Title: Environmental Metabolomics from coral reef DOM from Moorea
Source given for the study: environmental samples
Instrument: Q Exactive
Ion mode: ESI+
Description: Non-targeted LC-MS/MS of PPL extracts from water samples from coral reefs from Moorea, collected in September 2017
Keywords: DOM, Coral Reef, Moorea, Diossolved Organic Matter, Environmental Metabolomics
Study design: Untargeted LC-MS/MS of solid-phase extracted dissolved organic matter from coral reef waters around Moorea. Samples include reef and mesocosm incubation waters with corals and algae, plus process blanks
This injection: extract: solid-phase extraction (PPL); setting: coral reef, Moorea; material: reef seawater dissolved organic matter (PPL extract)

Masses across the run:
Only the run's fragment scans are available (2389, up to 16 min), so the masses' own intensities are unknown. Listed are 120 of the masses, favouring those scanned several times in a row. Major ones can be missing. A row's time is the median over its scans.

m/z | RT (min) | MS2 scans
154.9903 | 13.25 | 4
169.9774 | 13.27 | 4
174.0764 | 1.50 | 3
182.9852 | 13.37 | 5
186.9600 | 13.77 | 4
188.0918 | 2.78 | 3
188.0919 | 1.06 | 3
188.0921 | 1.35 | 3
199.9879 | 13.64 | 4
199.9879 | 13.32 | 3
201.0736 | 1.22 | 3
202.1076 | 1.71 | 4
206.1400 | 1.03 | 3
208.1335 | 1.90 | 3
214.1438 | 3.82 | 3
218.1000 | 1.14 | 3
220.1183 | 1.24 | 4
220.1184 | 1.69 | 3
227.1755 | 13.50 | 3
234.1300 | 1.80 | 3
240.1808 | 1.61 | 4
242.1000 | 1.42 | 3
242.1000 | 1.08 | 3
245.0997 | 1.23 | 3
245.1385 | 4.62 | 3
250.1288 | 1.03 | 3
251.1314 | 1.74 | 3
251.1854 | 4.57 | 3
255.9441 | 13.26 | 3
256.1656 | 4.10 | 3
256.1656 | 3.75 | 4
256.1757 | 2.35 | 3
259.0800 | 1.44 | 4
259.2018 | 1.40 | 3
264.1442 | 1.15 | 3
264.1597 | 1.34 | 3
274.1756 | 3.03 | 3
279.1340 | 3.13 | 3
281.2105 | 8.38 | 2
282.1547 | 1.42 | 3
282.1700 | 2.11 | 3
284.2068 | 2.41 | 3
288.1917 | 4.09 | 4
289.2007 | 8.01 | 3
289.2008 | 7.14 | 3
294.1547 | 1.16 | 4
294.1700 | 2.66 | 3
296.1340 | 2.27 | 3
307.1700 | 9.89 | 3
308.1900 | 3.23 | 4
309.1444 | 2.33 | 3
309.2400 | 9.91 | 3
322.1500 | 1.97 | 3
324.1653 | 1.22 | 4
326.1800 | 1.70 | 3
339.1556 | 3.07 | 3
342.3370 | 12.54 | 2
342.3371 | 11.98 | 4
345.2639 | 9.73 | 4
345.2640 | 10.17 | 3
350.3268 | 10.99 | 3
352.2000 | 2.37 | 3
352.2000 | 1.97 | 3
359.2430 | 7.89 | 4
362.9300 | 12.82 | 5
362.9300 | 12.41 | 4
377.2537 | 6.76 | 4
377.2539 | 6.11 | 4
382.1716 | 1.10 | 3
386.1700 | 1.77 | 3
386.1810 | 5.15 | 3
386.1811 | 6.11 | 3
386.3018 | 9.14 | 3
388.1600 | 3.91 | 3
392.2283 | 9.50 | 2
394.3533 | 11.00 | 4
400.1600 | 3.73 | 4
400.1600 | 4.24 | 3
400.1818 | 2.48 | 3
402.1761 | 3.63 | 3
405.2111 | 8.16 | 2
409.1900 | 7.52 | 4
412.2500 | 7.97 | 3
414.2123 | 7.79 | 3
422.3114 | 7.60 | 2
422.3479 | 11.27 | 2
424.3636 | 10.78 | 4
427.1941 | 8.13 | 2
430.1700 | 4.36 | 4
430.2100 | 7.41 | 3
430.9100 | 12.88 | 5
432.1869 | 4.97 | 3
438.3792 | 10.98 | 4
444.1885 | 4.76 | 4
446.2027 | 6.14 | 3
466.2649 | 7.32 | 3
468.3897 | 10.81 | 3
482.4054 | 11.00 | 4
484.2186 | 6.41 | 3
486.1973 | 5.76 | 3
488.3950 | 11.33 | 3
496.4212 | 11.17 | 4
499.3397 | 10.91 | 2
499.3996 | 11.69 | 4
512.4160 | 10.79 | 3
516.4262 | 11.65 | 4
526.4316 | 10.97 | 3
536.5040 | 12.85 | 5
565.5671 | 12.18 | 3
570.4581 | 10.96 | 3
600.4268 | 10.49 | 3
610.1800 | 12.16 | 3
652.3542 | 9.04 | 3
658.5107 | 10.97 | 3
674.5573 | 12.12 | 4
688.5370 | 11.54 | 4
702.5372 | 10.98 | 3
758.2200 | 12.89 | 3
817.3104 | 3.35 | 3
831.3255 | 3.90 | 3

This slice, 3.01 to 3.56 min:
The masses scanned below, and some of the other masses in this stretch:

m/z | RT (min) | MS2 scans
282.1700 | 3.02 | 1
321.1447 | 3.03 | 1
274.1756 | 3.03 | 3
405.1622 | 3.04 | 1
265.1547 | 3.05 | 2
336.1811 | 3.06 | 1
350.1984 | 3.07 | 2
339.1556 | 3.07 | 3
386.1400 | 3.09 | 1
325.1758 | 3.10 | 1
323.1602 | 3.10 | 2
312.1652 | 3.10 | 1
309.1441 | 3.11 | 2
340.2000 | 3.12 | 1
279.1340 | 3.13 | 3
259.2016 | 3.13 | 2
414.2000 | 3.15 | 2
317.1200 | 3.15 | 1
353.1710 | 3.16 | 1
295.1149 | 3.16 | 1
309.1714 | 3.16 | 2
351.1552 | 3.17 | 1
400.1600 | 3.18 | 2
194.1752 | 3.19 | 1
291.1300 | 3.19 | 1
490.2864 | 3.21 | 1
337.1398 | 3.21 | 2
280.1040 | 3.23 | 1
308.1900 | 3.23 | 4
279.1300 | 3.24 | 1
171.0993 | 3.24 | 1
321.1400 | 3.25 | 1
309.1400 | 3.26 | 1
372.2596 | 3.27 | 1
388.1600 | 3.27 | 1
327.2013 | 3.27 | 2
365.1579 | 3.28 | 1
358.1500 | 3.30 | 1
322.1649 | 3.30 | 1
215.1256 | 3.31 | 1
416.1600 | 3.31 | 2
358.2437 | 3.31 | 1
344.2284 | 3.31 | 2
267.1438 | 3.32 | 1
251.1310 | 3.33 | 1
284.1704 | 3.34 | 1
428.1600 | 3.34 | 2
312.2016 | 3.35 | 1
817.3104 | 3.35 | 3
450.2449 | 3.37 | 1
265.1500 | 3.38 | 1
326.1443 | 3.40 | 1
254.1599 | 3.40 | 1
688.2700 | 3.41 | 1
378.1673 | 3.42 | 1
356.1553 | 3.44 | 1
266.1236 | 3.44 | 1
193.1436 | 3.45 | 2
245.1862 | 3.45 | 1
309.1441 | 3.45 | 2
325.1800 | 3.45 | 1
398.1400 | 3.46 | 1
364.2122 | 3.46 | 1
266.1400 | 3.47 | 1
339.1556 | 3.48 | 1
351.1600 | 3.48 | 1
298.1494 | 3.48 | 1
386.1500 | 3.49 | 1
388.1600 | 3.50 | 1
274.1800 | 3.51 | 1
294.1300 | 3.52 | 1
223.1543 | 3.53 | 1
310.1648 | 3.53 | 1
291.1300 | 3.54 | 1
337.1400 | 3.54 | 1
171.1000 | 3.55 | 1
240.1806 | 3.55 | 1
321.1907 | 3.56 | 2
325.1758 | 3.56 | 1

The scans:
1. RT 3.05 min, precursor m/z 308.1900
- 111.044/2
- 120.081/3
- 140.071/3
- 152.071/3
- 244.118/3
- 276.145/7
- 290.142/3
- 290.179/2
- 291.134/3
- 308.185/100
Losses from the precursor: H2O to 290.179. Small ions: 120.081 C8H10N+. Commonly read as 120.081 (phenylalanine immonium), though other structures fit. No formula scored well. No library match.

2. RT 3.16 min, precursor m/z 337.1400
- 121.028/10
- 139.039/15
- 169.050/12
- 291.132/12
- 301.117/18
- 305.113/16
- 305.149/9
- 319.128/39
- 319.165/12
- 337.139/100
Ion formula probably C16H21N2O6+. (p = 0.88).
Peaks:
337.139 = C16H21N2O6+ precursor
319.128 = C16H19N2O5+ loss of H2O
305.113 = C15H17N2O5+ loss of CH4O
169.050 = C8H9O4+
139.039 = C7H7O3+
121.028 = C7H5O2+

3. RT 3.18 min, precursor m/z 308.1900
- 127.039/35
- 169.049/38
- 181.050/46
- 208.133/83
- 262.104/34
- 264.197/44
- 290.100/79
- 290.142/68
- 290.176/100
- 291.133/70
No formula scored well. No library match.

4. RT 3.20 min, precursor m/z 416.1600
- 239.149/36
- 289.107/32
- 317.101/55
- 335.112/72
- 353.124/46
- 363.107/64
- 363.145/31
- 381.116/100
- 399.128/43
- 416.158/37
No formula scored well. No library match.

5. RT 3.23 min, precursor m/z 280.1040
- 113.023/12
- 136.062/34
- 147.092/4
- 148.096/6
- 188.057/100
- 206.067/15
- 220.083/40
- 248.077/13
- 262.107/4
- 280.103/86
Ion C11H14N5O4+, likely [M+H]+ of C11H13N5O4; structure open. (p = 0.97).
Peaks:
280.103 = C11H14N5O4+ precursor
220.083 = C9H10N5O2+ loss of C2H4O2
206.067 = C8H8N5O2+ loss of C3H6O2
188.057 = C8H6N5O+ loss of C3H8O3
147.092 = C9H11N2+
136.062 = C5H6N5+
113.023 = C5H5O3+
Candidates for C11H13N5O4 [M+H]+, with the chance of each:
0.17 COC(=O)CC(Nc1ncnc2nc[nH]c12)C(=O)OC (in silico)
0.83 none of these

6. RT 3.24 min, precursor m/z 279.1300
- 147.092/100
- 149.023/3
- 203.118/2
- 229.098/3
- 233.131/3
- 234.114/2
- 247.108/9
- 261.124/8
Tentative formulas, best first: C9H19N4O6+, score 0.36. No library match.

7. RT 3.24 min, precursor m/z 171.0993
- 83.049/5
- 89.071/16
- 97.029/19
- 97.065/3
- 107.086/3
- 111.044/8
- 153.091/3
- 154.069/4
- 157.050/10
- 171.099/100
Ion formula C7H16NaO3+; adduct and structure open. This ion alone may not settle the call.

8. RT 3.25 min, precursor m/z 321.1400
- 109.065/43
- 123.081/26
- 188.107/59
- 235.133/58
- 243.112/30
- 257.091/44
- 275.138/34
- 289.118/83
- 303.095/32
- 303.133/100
Small ions: 109.065 C7H9O+. No formula scored well. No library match.

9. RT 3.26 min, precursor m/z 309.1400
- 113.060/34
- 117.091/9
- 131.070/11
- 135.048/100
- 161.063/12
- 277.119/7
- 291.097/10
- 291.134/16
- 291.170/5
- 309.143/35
No formula scored well. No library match.

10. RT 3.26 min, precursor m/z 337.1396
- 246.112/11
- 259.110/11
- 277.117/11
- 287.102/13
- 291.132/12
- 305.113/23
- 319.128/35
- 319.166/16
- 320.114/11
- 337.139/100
Ion formula C16H21N2O6+; adduct and structure open. (p = 0.95).
Peaks:
337.139 = C16H21N2O6+ precursor
320.114 = C16H18NO6+ loss of NH3
305.113 = C15H17N2O5+ loss of CH4O
287.102 = C15H15N2O4+
277.117 = C14H17N2O4+ loss of C2H4O2
246.112 = C14H16NO3+ loss of C2H5NO3

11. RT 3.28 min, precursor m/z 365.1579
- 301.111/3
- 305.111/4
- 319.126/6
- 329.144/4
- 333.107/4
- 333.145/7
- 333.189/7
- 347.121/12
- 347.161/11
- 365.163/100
No formula scored well. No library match.

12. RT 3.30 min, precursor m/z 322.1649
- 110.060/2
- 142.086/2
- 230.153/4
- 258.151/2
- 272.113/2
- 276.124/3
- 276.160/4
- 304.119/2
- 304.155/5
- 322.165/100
Ion C17H24NO5+, likely [M+H]+ of C17H23NO5; structure open. (p = 0.86).
Peaks:
322.165 = C17H24NO5+ precursor
304.155 = C17H22NO4+ loss of H2O
276.160 = C16H22NO3+ loss of CH2O2
276.124 = C15H18NO4+ loss of C2H6O
230.153 = C15H20NO+ loss of C2H4O4
142.086 = C7H12NO2+
110.060 = C6H8NO+

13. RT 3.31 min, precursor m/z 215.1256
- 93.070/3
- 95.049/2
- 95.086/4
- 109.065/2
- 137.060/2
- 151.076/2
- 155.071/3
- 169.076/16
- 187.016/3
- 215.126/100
Ion formula C9H20NaO4+; adduct and structure open. This ion alone may not settle the call.

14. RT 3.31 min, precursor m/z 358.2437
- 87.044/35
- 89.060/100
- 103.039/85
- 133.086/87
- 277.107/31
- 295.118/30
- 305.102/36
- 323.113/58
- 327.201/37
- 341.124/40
Ion formula probably C15H36NO8+. (p = 0.53).
Peaks:
327.201 = C14H31O8+ loss of CH5N
133.086 = C6H13O3+
103.039 = C4H7O3+
89.060 = C4H9O2+
87.044 = C4H7O2+

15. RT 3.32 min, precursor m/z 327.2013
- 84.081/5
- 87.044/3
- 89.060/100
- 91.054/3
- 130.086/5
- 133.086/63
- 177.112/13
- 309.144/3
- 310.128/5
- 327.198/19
Tentatively heptaethylene glycol, OCCOCCOCCOCCOCCOCCOCCO or a related isomer (C14H30O8, [M+H]+). (p = 0.69).
Peaks:
327.198 = C14H31O8+ precursor
177.112 = C8H17O4+
133.086 = C6H13O3+
89.060 = C4H9O2+
Candidates for C14H30O8 [M+H]+, with the chance of each:
0.14 heptaethylene glycol, OCCOCCOCCOCCOCCOCCOCCO
0.86 none of these

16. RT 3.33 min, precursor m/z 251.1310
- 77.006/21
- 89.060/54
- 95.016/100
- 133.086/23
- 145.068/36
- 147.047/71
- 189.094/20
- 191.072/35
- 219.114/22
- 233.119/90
Losses from the precursor: H2O to 233.119. Small ions: 133.086 C6H13O3+, 89.060 C4H9O2+. Commonly read as 133.086 (polyethylene glycol unit), 89.060 (polyethylene glycol unit), though other structures fit. No formula scored well. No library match.

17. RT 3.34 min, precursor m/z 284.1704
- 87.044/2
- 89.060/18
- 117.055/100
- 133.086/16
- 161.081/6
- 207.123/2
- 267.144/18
[M+NH4]+ of C11H22O7; best candidate, uncertain: COC(=O)COCCOCCOCCOCCO. (p = 0.69).
Peaks:
267.144 = C11H23O7+ loss of NH3
133.086 = C6H13O3+
117.055 = C5H9O3+
89.060 = C4H9O2+
Candidates for C11H22O7 [M+NH4]+, with the chance of each:
0.69 COC(=O)COCCOCCOCCOCCO
0.31 none of these

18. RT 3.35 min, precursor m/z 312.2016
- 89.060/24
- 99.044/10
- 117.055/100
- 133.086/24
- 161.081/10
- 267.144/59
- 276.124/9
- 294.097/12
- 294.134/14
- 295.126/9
Ion C13H30NO7+, likely [M+NH4]+ of C13H26O7; structure open. (p = 0.76).
Peaks:
267.144 = C11H23O7+ loss of C2H7N
161.081 = C7H13O4+
133.086 = C6H13O3+
117.055 = C5H9O3+
99.044 = C5H7O2+
89.060 = C4H9O2+

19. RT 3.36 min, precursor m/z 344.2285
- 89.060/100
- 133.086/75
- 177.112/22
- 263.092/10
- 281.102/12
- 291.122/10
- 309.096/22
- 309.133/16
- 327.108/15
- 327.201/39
Appears at about the same time as scan 15, and together they fit one molecule, C14H30O8, as [M+H]+ there and [M+NH4]+ here. Likely heptaethylene glycol, OCCOCCOCCOCCOCCOCCOCCO or a close isomer (C14H30O8, [M+NH4]+). (p = 0.89).
Peaks:
327.201 = C14H31O8+ loss of NH3
177.112 = C8H17O4+
133.086 = C6H13O3+
89.060 = C4H9O2+
Candidates for C14H30O8 [M+NH4]+, with the chance of each:
0.14 heptaethylene glycol, OCCOCCOCCOCCOCCOCCOCCO
0.86 none of these

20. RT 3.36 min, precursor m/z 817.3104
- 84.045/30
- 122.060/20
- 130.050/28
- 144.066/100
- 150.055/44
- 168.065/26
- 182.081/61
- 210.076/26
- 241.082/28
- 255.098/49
Small ions: 168.065 C8H10NO3+, 144.066 C6H10NO3+, 130.050 C5H8NO3+, 122.060 C7H8NO+, 84.045 C4H6NO+. Commonly read as 84.045 (glutamate or glutamine fragment), though other structures fit. No formula scored well. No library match.

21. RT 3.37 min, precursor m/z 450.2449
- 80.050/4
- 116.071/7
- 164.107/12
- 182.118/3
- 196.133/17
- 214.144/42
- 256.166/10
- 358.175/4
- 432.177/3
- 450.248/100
Small ions: 164.107 C10H14NO+, 116.071 C5H10NO2+, 80.050 C5H6N+. Tentative formulas, best first: C19H36N3O9+, score 0.22. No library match.

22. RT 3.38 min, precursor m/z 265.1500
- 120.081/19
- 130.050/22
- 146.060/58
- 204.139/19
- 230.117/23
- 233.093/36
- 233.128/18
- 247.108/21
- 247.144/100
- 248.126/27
Small ions: 130.050 C5H8NO3+, 120.081 C8H10N+. Commonly read as 120.081 (phenylalanine immonium), though other structures fit. No formula scored well. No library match.

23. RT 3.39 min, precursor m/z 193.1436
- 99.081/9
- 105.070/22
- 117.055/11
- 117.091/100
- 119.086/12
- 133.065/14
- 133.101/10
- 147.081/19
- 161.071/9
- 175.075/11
Ion C9H21O4+, likely [M+H]+ of C9H20O4; structure open. (p = 0.87).
Peaks:
117.091 = C6H13O2+ loss of C3H8O2
105.070 = C8H9+
99.081 = C6H11O+

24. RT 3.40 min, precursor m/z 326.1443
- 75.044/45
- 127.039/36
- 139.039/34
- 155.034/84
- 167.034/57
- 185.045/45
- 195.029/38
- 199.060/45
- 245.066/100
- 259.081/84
Ion C12H24NO9+, likely [M+NH4]+ of C12H20O9; structure open. (p = 0.97).
Peaks:
259.081 = C11H15O7+
245.066 = C10H13O7+
199.060 = C9H11O5+
195.029 = C9H7O5+
167.034 = C8H7O4+
155.034 = C7H7O4+
139.039 = C7H7O3+
127.039 = C6H7O3+
75.044 = C3H7O2+

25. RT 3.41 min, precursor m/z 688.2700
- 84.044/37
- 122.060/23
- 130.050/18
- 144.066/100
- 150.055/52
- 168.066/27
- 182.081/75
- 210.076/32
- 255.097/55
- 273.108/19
Ion C28H42N5O15+, likely [M+H]+ of C28H41N5O15; structure open. (p = 0.90).
Peaks:
273.108 = C11H17N2O6+
255.097 = C11H15N2O5+
210.076 = C10H12NO4+
182.081 = C9H12NO3+
168.066 = C8H10NO3+
150.055 = C8H8NO2+
144.066 = C6H10NO3+
130.050 = C5H8NO3+
122.060 = C7H8NO+
84.044 = C4H6NO+

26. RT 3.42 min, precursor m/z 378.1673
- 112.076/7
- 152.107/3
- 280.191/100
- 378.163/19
Losses from the precursor: H3PO4 to 280.191. Small ions: 112.076 C6H10NO+. No formula scored well. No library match.

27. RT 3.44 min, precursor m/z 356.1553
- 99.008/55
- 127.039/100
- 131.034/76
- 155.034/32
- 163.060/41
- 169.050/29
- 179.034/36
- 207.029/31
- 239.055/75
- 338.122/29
Ion C13H26NO10+, likely [M+NH4]+ of C13H22O10; structure open. (p = 0.91).
Peaks:
239.055 = C11H11O6+
179.034 = C9H7O4+
169.050 = C8H9O4+
163.060 = C6H11O5+
155.034 = C7H7O4+
131.034 = C5H7O4+
127.039 = C6H7O3+
99.008 = C4H3O3+

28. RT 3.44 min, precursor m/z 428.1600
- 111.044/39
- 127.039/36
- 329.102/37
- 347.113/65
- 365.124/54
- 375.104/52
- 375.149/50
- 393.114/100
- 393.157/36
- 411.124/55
Reads as metal adduct ion. This scan alone may not settle the call. (p = 0.73)

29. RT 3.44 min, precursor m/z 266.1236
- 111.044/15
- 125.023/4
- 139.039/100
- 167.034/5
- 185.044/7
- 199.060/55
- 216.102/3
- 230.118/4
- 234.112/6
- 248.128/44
Ion C10H20NO7+, likely [M+NH4]+ of C10H16O7; structure open. (p = 0.96).
Peaks:
199.060 = C9H11O5+
185.044 = C8H9O5+
167.034 = C8H7O4+
139.039 = C7H7O3+
111.044 = C6H7O2+

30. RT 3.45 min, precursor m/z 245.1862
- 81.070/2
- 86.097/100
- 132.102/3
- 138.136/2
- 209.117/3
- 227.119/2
Ion C12H25N2O3+, likely [M+H]+ of C12H24N2O3; structure open. (p = 0.97). Class: Carboxylic acids and derivatives.
Peaks:
86.097 = C5H12N+
Candidates for C12H24N2O3 [M+H]+, with the chance of each:
0.06 Isoleucylisoleucine, CCC(C)C(N)C(=O)NC(C(=O)O)C(C)CC
0.05 Leucylleucine, CC(C)CC(N)C(=O)NC(CC(C)C)C(=O)O
0.05 H-Leu-Ile-OH, CCC(C)C(NC(=O)C(N)CC(C)C)C(=O)O
0.04 H-Ile-Leu-OH, CCC(C)C(N)C(=O)NC(CC(C)C)C(=O)O
0.80 none of these

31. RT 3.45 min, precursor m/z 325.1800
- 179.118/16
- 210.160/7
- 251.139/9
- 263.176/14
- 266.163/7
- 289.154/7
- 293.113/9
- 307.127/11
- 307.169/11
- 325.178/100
Likely calcium adduct ion: CaC15H29N2O3+. (p = 0.57)

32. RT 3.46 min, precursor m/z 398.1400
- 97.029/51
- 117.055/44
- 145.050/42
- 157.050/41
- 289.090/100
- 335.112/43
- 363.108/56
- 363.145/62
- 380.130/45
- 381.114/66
Losses from the precursor: NH3 to 381.114, H2O to 380.130. Small ions: 157.050 C7H9O4+, 145.050 C6H9O4+, 117.055 C5H9O3+, 97.029 C5H5O2+. Tentative formulas, best first: C20H25NNaO4S+, score 0.16. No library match.

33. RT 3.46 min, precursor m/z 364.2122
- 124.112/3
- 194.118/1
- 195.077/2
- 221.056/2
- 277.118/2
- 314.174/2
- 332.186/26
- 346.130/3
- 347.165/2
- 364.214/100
Losses from the precursor: CH4O to 332.186. Tentative formulas, best first: C20H30NO5+, score 0.85. If right, neutral C20H29NO5, [M+H]+. If C20H30NO5+: peaks explained: 332.186 C19H26NO4+, 194.118 C11H16NO2+, 124.112 C8H14N+. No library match.

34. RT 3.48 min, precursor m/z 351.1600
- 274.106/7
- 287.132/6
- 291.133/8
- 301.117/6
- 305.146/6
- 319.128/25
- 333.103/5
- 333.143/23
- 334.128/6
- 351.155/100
Likely calcium adduct ion: CaC16H27N2O4+. (p = 0.59)

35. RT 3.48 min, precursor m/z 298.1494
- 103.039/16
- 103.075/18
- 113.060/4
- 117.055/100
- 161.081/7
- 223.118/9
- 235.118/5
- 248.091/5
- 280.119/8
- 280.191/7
[M+NH4]+ of C11H20O8; best candidate, uncertain: COC(=O)COCCOCCOCCOCC(=O)O. (p = 0.55). Class: Carboxylic acids and derivatives.
Peaks:
235.118 = C10H19O6+ loss of CH5NO2
223.118 = C9H19O6+ loss of C2H5NO2
161.081 = C7H13O4+
117.055 = C5H9O3+
103.075 = C5H11O2+
103.039 = C4H7O3+
Candidates for C11H20O8 [M+NH4]+, with the chance of each:
0.55 COC(=O)COCCOCCOCCOCC(=O)O
0.45 none of these

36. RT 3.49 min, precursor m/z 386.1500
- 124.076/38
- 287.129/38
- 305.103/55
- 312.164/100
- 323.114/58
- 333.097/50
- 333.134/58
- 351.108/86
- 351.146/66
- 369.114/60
Likely calcium adduct ion: CaC16H28NO7+. (p = 0.64)

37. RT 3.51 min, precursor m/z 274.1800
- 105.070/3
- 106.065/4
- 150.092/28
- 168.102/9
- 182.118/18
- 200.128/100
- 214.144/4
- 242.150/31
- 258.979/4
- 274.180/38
Small ions: 168.102 C9H14NO2+, 150.092 C9H12NO+. No formula scored well. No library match.

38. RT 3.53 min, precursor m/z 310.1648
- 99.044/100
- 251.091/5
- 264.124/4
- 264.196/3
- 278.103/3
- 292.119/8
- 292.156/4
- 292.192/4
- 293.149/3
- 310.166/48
Ion C16H24NO5+, likely [M]+ of C16H24NO5; structure open. (p = 0.72).
Peaks:
310.166 = C16H24NO5+ precursor
251.091 = C13H15O5+ loss of C3H9N
99.044 = C5H7O2+

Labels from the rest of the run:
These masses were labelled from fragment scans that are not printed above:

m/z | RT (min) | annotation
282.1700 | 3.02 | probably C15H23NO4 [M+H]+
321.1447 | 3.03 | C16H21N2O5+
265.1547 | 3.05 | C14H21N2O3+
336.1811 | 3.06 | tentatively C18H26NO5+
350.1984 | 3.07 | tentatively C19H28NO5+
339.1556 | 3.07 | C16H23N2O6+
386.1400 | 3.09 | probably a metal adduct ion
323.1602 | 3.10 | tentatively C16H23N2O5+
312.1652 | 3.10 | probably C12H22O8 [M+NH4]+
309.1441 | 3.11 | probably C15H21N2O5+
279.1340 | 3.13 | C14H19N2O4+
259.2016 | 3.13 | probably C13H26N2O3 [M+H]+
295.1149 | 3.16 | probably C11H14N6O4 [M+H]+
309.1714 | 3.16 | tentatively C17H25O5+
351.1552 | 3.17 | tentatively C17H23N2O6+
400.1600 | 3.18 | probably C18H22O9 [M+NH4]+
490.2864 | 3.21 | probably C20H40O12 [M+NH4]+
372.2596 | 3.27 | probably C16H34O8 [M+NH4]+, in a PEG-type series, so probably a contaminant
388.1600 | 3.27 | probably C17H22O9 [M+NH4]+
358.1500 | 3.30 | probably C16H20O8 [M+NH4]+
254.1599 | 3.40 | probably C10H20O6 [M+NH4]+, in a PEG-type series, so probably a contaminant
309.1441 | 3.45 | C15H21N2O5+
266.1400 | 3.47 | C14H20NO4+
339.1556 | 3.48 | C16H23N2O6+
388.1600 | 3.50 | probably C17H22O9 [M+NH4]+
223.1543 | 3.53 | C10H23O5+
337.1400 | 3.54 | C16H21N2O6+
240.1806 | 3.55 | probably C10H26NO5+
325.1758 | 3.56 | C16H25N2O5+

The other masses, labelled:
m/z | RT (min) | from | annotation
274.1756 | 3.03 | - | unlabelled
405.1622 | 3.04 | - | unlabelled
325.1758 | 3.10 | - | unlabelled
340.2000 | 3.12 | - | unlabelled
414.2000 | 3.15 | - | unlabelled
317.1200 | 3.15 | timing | probably [M+Na]+ of the molecule that gives 312.1652 (C12H22O8)
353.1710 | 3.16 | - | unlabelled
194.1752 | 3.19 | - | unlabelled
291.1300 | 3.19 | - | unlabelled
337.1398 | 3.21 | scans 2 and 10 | tentatively C16H21N2O6+
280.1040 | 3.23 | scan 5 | probably C11H13N5O4 [M+H]+
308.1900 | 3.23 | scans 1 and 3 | unlabelled
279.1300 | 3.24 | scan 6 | unlabelled
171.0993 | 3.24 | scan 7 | probably C7H16NaO3+
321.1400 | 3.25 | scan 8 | unlabelled
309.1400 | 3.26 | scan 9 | unlabelled
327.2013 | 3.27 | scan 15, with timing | probably [M+H]+ of the molecule that gives 344.2284 (likely heptaethylene glycol or an isomer), usually a lab contaminant
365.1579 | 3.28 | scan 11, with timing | probably [M+K]+ of the molecule that gives 344.2284 (likely heptaethylene glycol or an isomer), usually a lab contaminant
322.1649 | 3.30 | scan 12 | probably C17H23NO5 [M+H]+
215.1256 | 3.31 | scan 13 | probably C9H20NaO4+
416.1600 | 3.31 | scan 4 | unlabelled
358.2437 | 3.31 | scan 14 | tentatively C15H36NO8+
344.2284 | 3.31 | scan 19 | likely heptaethylene glycol or an isomer, C14H30O8 [M+NH4]+, usually a lab contaminant
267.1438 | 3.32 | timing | probably [M+H]+ of the molecule that gives 284.1704 (tentatively COC(=O)COCCOCCOCCOCCO), usually a lab contaminant
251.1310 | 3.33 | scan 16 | unlabelled
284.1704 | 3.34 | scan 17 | tentatively COC(=O)COCCOCCOCCOCCO, C11H22O7 [M+NH4]+, usually a lab contaminant
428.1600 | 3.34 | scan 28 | probably a metal adduct ion
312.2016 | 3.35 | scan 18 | probably C13H26O7 [M+NH4]+
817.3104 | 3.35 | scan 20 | unlabelled
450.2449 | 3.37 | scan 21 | unlabelled
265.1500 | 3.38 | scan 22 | unlabelled
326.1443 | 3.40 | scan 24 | probably C12H20O9 [M+NH4]+
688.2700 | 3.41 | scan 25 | probably C28H41N5O15 [M+H]+
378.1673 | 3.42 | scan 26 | unlabelled
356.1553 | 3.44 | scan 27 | probably C13H22O10 [M+NH4]+
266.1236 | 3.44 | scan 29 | probably C10H16O7 [M+NH4]+
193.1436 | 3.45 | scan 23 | probably C9H20O4 [M+H]+
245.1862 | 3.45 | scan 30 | probably C12H24N2O3 [M+H]+
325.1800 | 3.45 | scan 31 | probably a calcium adduct ion
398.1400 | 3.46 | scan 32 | unlabelled
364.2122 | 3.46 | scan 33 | unlabelled
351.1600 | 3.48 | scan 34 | probably a calcium adduct ion
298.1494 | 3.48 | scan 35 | tentatively COC(=O)COCCOCCOCCOCC(=O)O, C11H20O8 [M+NH4]+, usually a lab contaminant
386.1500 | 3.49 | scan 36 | probably a calcium adduct ion
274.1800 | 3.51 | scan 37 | unlabelled
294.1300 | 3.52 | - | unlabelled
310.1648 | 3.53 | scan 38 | probably C16H24NO5 [M]+
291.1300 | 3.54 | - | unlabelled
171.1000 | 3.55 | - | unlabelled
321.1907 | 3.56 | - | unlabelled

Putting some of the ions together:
- At 3.10 min, 2 masses probably come from one molecule, C12H22O8: 312.1652 [M+NH4]+ and 317.1200 [M+Na]+.
- At 3.31 min, 3 masses probably come from one molecule, likely heptaethylene glycol or an isomer (C14H30O8), usually a lab contaminant: 344.2284 [M+NH4]+, 327.2013 [M+H]+ and 365.1579 [M+K]+.
- At 3.34 min, 2 masses probably come from one molecule, tentatively COC(=O)COCCOCCOCCOCCO (C11H22O7), usually a lab contaminant: 284.1704 [M+NH4]+ and 267.1438 [M+H]+.